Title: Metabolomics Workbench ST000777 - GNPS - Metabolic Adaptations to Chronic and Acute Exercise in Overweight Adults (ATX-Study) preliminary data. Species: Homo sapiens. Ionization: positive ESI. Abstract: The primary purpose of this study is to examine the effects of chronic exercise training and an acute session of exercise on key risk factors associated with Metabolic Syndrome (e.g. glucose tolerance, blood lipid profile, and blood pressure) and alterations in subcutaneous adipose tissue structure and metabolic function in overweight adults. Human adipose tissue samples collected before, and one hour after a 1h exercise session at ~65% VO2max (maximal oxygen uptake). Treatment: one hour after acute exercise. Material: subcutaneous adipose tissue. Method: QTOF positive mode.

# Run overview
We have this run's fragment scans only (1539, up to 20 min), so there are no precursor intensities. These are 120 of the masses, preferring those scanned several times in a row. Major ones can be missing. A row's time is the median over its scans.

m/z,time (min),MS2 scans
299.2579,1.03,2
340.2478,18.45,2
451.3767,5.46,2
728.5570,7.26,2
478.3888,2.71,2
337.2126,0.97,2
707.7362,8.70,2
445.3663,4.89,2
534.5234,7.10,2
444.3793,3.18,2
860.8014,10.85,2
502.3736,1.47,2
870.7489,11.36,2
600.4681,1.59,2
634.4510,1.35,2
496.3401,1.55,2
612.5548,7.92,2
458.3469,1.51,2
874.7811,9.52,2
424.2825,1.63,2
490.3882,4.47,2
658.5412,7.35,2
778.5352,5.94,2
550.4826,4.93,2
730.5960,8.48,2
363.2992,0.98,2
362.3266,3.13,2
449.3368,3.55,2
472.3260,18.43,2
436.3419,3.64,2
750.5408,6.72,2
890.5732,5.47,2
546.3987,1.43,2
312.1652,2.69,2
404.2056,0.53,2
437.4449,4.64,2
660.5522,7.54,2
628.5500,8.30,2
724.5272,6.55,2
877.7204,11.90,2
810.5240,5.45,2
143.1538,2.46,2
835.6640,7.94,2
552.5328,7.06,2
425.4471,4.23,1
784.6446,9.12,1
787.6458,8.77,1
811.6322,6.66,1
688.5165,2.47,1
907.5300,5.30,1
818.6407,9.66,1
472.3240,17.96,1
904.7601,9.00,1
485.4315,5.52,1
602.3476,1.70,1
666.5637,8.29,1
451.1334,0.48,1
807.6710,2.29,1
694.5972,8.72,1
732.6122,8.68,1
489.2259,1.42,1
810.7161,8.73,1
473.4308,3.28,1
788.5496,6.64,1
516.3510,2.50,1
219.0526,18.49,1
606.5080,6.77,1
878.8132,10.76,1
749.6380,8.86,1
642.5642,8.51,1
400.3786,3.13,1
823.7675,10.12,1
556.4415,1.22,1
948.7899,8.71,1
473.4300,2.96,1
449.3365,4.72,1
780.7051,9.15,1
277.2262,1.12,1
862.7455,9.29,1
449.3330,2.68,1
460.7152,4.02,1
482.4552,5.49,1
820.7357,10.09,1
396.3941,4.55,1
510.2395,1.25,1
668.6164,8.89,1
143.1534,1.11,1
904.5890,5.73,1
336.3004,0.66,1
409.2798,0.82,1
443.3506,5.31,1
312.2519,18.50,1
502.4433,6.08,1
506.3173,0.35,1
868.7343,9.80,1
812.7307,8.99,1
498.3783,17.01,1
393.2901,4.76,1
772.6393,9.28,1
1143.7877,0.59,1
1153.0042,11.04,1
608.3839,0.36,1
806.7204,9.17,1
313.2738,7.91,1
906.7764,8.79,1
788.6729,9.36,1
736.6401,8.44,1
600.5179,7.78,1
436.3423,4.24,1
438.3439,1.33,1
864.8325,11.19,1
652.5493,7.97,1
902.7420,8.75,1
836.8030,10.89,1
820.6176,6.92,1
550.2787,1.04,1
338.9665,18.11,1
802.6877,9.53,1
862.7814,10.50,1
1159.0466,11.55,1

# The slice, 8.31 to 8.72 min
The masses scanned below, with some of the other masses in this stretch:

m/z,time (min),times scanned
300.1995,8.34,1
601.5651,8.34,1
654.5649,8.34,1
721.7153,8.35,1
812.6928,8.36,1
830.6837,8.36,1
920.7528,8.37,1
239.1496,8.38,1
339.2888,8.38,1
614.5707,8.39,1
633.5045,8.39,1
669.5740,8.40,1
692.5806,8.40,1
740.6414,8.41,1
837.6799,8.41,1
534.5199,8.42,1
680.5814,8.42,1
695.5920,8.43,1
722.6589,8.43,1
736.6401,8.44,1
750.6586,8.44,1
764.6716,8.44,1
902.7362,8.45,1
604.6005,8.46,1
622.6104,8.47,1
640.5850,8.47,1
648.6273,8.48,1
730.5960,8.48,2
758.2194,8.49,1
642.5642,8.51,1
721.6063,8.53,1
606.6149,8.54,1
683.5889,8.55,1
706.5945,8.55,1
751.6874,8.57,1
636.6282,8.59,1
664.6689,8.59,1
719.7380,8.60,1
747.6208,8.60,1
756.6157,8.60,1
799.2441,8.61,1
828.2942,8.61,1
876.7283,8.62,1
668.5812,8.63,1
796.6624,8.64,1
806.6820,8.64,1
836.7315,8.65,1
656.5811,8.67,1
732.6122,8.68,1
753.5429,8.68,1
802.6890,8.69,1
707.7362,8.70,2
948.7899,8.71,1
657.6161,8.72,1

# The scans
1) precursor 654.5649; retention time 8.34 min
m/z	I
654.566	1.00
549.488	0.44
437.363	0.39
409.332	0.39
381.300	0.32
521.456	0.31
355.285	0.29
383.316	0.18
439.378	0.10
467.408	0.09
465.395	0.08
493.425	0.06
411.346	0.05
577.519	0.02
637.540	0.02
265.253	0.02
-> Lipid: TG 36:1 (C39H72O6, [M+NH4]+).
Fragment ions: 265.253 = C18H33O+; 355.285 = C21H39O4+; 381.300 = C23H41O4+; 383.316 = C23H43O4+; 409.332 = C25H45O4+; 411.346 = C25H47O4+; 437.363 = C27H49O4+; 439.378 = C27H51O4+; 465.395 = C29H53O4+; 467.408 = C29H55O4+; 493.425 = C31H57O4+; 521.456 = C33H61O4+; 549.488 = C35H65O4+; 577.519 = C37H69O4+ (loss of C2H7NO2); 637.540 = C39H73O6+ (loss of NH3); 654.566 = C39H76NO6+ precursor

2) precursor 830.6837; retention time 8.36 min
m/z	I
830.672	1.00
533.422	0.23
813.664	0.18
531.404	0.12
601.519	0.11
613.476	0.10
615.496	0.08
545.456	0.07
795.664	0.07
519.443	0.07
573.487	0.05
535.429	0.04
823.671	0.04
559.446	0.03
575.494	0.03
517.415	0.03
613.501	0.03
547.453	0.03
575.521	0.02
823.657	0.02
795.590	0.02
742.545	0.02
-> Ion C51H92NO7+, likely [M+NH4]+ of C51H88O7; structure open.
Fragment ions: 517.415 = C32H55NO4+•; 519.443 = C33H59O4+; 531.404 = C33H55O5+; 533.422 = C33H57O5+; 545.456 = C35H61O4+; 573.487 = C37H65O4+; 575.494 = C36H65NO4+•; 601.519 = C39H69O4+; 613.501 = C36H69O7+; 615.496 = C39H67O5+; 813.664 = C51H89O7+ (loss of NH3)

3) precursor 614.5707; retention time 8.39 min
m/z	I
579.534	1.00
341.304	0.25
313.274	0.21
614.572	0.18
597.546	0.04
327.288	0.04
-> Lipid: DG 16:0_18:0 (C37H72O5, [M+NH4]+).
Fragment ions: 313.274 = C19H37O3+; 341.304 = C21H41O3+; 579.534 = C37H71O4+ (loss of H2O + NH3); 597.546 = C37H73O5+ (loss of NH3); 614.572 = C37H76NO5+ precursor

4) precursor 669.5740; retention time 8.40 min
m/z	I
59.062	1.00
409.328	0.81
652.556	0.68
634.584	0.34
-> Ion formula C39H77N2O6+; adduct and structure open. Another ion of the same compound would help confirm this.

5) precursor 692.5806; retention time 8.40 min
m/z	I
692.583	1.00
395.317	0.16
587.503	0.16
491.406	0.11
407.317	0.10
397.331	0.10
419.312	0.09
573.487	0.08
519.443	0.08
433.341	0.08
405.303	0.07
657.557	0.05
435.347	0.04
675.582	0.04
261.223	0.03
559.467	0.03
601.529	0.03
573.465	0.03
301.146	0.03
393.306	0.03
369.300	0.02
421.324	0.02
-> Ion formula C42H78NO6+; adduct and structure open. Class: Glycerolipids.
Fragment ions: 369.300 = C22H41O4+; 395.317 = C24H43O4+; 397.331 = C24H45O4+; 407.317 = C25H43O4+; 435.347 = C27H47O4+; 519.443 = C33H59O4+; 573.487 = C37H65O4+; 587.503 = C38H67O4+; 675.582 = C42H77NO5+•; 692.583 = C42H78NO6+ precursor

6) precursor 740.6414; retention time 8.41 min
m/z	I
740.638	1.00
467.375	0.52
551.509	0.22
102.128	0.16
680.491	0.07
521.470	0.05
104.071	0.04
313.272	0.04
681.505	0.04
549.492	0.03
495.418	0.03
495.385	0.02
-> Tentative composition C44H86NO7+. Class: Glycerolipids. A better scan would help confirm this.
Fragment ions: 467.375 = C28H51O5+; 740.638 = C44H86NO7+ precursor

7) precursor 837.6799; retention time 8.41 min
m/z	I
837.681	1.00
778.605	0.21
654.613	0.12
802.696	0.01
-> A weak lead: SM 42:1;O2, C47H95N2O6P, [M+Na]+.
Fragment ions: 778.605 = C44H86NNaO6P+ (loss of C3H9N); 837.681 = C47H95N2NaO6P+ precursor

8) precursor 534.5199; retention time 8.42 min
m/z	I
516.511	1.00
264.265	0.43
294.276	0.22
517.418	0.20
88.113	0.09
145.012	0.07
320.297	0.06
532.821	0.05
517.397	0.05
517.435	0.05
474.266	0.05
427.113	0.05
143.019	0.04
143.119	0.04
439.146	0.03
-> Neutral losses: H2O to 516.511. Small ions: 88.113 C5H14N+.

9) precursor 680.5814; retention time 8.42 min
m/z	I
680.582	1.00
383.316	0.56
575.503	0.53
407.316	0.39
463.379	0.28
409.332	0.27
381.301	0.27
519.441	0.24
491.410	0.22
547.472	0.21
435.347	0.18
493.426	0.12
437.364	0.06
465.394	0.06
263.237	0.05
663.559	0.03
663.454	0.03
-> Level 3: TG 38:2 | C41H74O6 | [M+NH4]+. Sum composition; the individual chains are not resolved.
Fragment ions: 263.237 = C18H31O+; 381.301 = C23H41O4+; 383.316 = C23H43O4+; 407.316 = C25H43O4+; 409.332 = C25H45O4+; 435.347 = C27H47O4+; 437.364 = C27H49O4+; 463.379 = C29H51O4+; 465.394 = C29H53O4+; 491.410 = C31H55O4+; 493.426 = C31H57O4+; 519.441 = C33H59O4+; 547.472 = C35H63O4+; 575.503 = C37H67O4+; 663.559 = C41H75O6+ (loss of NH3); 680.582 = C41H78NO6+ precursor

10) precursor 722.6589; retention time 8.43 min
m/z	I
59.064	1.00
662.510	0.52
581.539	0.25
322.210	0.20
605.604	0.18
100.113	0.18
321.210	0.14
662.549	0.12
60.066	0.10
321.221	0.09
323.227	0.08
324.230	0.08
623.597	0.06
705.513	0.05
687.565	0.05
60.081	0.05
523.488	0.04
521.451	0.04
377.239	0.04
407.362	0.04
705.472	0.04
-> Small ions: 100.113 C6H14N+, 60.081 C3H10N+.

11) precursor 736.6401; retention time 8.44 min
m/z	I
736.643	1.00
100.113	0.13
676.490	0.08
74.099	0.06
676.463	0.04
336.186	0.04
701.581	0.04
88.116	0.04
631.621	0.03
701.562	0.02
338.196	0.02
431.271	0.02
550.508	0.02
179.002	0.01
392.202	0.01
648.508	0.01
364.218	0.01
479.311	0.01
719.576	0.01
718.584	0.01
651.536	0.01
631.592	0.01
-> Tentative composition C45H86NO6+. A better scan would help confirm this.

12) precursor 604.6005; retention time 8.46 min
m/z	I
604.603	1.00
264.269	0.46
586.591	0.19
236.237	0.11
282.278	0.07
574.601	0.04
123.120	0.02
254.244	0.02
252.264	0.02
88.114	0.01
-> Tentative composition C40H78NO2+. Class: Sphingolipids. A better scan would help confirm this.
Fragment ions: 236.237 = C16H30N+; 264.269 = C18H34N+; 586.591 = C40H76NO+ (loss of H2O); 604.603 = C40H78NO2+ precursor

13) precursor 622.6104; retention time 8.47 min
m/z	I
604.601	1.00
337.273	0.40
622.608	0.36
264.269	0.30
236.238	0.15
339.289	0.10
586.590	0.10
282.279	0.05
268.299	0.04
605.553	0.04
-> ceramide; Cer 40:1;O2; C40H79NO3; [M+H]+.
Fragment ions: 236.238 = C16H30N+; 264.269 = C18H34N+; 268.299 = C18H38N+; 282.279 = C18H36NO+; 337.273 = C21H37O3+; 339.289 = C21H39O3+; 586.590 = C40H76NO+ (loss of 2 H2O); 604.601 = C40H78NO2+ (loss of H2O); 622.608 = C40H80NO3+ precursor

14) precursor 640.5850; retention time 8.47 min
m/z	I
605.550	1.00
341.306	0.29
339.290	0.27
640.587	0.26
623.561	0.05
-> Ion C39H78NO5+, likely [M+NH4]+ of C39H74O5; structure open. Class: Glycerolipids.
Fragment ions: 339.290 = C21H39O3+; 341.306 = C21H41O3+; 605.550 = C39H73O4+ (loss of H2O + NH3); 623.561 = C39H75O5+ (loss of NH3); 640.587 = C39H78NO5+ precursor

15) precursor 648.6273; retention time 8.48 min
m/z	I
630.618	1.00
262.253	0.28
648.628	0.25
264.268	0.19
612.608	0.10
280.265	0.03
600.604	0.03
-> Ion C42H82NO3+, likely [M+H]+ of C42H81NO3; structure open. Class: Sphingolipids.
Fragment ions: 262.253 = C18H32N+; 264.268 = C18H34N+; 612.608 = C42H78NO+ (loss of 2 H2O); 630.618 = C42H80NO2+ (loss of H2O); 648.628 = C42H82NO3+ precursor

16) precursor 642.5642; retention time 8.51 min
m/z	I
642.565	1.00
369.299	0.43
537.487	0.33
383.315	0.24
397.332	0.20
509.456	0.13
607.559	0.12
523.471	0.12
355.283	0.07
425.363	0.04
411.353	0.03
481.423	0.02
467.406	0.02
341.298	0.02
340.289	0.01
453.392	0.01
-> triacylglycerol; TG 35:0; C38H72O6; [M+NH4]+.
Fragment ions: 355.283 = C21H39O4+; 369.299 = C22H41O4+; 383.315 = C23H43O4+; 397.332 = C24H45O4+; 425.363 = C26H49O4+; 481.423 = C30H57O4+; 509.456 = C32H61O4+; 523.471 = C33H63O4+; 537.487 = C34H65O4+; 642.565 = C38H76NO6+ precursor

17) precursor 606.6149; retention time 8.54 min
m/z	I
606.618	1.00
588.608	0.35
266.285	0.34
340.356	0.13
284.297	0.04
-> Ion formula C40H80NO2+; adduct and structure open. Class: Sphingolipids.
Fragment ions: 266.285 = C18H36N+; 340.356 = C22H46NO+; 588.608 = C40H78NO+ (loss of H2O); 606.618 = C40H80NO2+ precursor
Possible structures for C40H79NO2 [M+H]+ (probability): 0.43 N-[(E,2S,3R)-3-hydroxyoctadec-4-en-2-yl]docosanamide, CCCCCCCCCCCCCC=CC(O)C(C)NC(=O)CCCCCCCCCCCCCCCCCCCCC; 0.03 CCCCCCCCCCCCCC=CC(O)CCNC(=O)CCCCCCCCCCCCCCCCCCCCC (in silico); 0.03 CCCCCCCCCCCCCC=CCC(CO)NC(=O)CCCCCCCCCCCCCCCCCCCCC (in silico); 0.51 other

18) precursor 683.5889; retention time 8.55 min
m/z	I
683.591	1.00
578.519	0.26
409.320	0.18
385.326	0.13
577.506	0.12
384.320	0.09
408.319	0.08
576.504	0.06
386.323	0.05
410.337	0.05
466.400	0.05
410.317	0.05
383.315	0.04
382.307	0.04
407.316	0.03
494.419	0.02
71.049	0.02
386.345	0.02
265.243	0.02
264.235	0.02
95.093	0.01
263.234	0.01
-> Tentative composition C40H79N2O6+. Another ion of the same compound would help confirm this.
Fragment ions: 71.049 = C4H7O+; 263.234 = C13H31N2O3+; 383.315 = C23H43O4+; 409.320 = C24H43NO4+•; 494.419 = C30H56NO4+; 577.506 = C36H67NO4+•; 578.519 = C39H66N2O+•; 683.591 = C40H79N2O6+ precursor

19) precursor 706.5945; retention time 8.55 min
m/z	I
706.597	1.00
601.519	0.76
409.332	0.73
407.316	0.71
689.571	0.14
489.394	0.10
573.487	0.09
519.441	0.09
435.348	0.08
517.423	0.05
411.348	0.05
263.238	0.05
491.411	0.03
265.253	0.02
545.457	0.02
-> Level 3: TG 40:3 | C43H76O6 | [M+NH4]+.
Fragment ions: 263.238 = C18H31O+; 407.316 = C25H43O4+; 409.332 = C25H45O4+; 411.348 = C25H47O4+; 435.348 = C27H47O4+; 489.394 = C31H53O4+; 517.423 = C33H57O4+; 519.441 = C33H59O4+; 573.487 = C37H65O4+; 601.519 = C39H69O4+; 689.571 = C43H77O6+ (loss of NH3); 706.597 = C43H80NO6+ precursor

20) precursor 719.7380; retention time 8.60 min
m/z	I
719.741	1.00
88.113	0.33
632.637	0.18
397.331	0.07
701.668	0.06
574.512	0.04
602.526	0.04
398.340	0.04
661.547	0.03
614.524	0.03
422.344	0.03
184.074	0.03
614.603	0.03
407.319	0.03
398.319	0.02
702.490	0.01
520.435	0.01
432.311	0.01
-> Small ions: 88.113 C5H14N+. Tentative formulas, best first: C47H95N2O2+ 0.09.

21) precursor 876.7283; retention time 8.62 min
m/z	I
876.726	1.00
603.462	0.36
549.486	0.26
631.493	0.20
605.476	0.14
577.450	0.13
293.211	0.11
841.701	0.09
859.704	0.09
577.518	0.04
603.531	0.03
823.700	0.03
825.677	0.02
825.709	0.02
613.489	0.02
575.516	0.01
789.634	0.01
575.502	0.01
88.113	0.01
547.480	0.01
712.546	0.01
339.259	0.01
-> Tentative composition C53H98NO8+.
Fragment ions: 293.211 = C18H29O3+; 549.486 = C35H65O4+; 577.518 = C37H69O4+; 603.462 = C37H63O6+; 605.476 = C37H65O6+; 631.493 = C39H67O6+; 823.700 = C50H95O8+ (loss of C3H3N); 859.704 = C53H95O8+ (loss of NH3); 876.726 = C53H98NO8+ precursor

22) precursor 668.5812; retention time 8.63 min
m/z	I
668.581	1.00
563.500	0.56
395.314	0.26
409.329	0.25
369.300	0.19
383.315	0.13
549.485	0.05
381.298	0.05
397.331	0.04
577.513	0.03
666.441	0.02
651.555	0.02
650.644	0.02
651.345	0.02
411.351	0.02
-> Tentative composition C40H78NO6+. A better scan would help confirm this.

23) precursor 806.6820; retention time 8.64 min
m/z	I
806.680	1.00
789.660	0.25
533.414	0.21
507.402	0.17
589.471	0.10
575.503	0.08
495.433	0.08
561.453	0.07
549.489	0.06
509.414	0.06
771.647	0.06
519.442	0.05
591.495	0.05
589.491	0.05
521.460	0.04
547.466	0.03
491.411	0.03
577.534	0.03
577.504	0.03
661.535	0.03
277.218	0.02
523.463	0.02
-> Neutral losses: NH3 to 789.660, H2O + NH3 to 771.647.

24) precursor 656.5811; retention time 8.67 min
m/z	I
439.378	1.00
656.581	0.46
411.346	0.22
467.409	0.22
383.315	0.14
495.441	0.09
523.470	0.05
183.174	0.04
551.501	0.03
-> Lipid: TG 36:0 (C39H74O6, [M+NH4]+).
Fragment ions: 383.315 = C23H43O4+; 411.346 = C25H47O4+; 439.378 = C27H51O4+; 467.409 = C29H55O4+; 495.441 = C31H59O4+; 523.470 = C33H63O4+; 656.581 = C39H78NO6+ precursor

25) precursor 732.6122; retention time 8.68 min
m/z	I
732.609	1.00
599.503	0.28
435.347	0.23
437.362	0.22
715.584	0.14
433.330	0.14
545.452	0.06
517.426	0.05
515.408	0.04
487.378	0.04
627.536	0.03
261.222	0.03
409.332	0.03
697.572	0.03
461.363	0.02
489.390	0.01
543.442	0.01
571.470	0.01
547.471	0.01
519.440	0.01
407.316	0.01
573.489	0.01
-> Best formula C43H83NO6 as [M+Na]+; not identified further.
Fragment ions: 261.222 = C18H29O+; 407.316 = C25H43O4+; 409.332 = C25H45O4+; 433.330 = C25H46NaO4+; 487.378 = C29H52NaO4+; 489.390 = C29H54NaO4+; 515.408 = C31H56NaO4+; 545.452 = C33H62NaO4+; 571.470 = C35H64NaO4+; 599.503 = C37H68NaO4+; 715.584 = C43H80NaO6+ (loss of NH3); 732.609 = C43H83NNaO6+ precursor

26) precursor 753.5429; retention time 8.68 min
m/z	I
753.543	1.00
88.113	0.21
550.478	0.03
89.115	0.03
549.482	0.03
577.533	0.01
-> Tentative composition C45H78KO6+. Another ion of the same compound would help confirm this.

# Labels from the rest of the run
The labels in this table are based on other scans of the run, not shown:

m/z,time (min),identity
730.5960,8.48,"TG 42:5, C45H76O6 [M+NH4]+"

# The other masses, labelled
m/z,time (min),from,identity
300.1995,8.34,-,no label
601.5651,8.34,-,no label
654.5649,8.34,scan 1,"TG 36:1, C39H72O6 [M+NH4]+"
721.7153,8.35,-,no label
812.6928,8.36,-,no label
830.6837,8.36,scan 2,probably C51H88O7 [M+NH4]+
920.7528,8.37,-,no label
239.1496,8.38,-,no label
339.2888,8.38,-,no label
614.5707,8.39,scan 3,"DG 16:0_18:0, C37H72O5 [M+NH4]+"
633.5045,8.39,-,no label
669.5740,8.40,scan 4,probably C39H77N2O6+
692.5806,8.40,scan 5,C42H78NO6+
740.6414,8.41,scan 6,tentatively C44H86NO7+
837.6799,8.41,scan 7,"tentatively SM 42:1;O2, C47H95N2O6P [M+Na]+"
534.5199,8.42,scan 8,no label
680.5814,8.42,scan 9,"TG 38:2, C41H74O6 [M+NH4]+"
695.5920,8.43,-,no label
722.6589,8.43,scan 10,no label
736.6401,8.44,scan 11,tentatively C45H86NO6+
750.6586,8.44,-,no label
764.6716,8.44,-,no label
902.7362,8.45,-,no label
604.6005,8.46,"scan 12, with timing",probably [M+H-H2O]+ of the molecule that gives 622.6104 (Cer 40:1;O2)
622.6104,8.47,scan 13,"Cer 40:1;O2, C40H79NO3 [M+H]+"
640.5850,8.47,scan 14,probably C39H74O5 [M+NH4]+
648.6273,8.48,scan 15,probably C42H81NO3 [M+H]+
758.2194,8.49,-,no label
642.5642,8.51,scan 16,"TG 35:0, C38H72O6 [M+NH4]+"
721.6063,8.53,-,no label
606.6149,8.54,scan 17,C40H80NO2+
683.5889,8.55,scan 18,tentatively C40H79N2O6+
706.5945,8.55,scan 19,"TG 40:3, C43H76O6 [M+NH4]+"
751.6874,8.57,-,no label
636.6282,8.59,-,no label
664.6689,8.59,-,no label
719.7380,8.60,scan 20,no label
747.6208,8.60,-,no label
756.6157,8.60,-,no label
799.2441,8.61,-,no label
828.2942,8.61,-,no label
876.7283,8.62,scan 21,tentatively C53H98NO8+
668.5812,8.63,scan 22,tentatively C40H78NO6+
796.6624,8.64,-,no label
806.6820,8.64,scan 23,no label
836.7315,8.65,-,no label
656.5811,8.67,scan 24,"TG 36:0, C39H74O6 [M+NH4]+"
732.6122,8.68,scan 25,probably C43H83NO6 [M+Na]+
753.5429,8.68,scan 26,tentatively C45H78KO6+
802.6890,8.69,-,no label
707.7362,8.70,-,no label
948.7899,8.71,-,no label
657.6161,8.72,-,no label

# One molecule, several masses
- At 8.47 min, 2 masses probably come from one molecule, Cer 40:1;O2 (C40H79NO3): 622.6104 [M+H]+ and 604.6005 [M+H-H2O]+.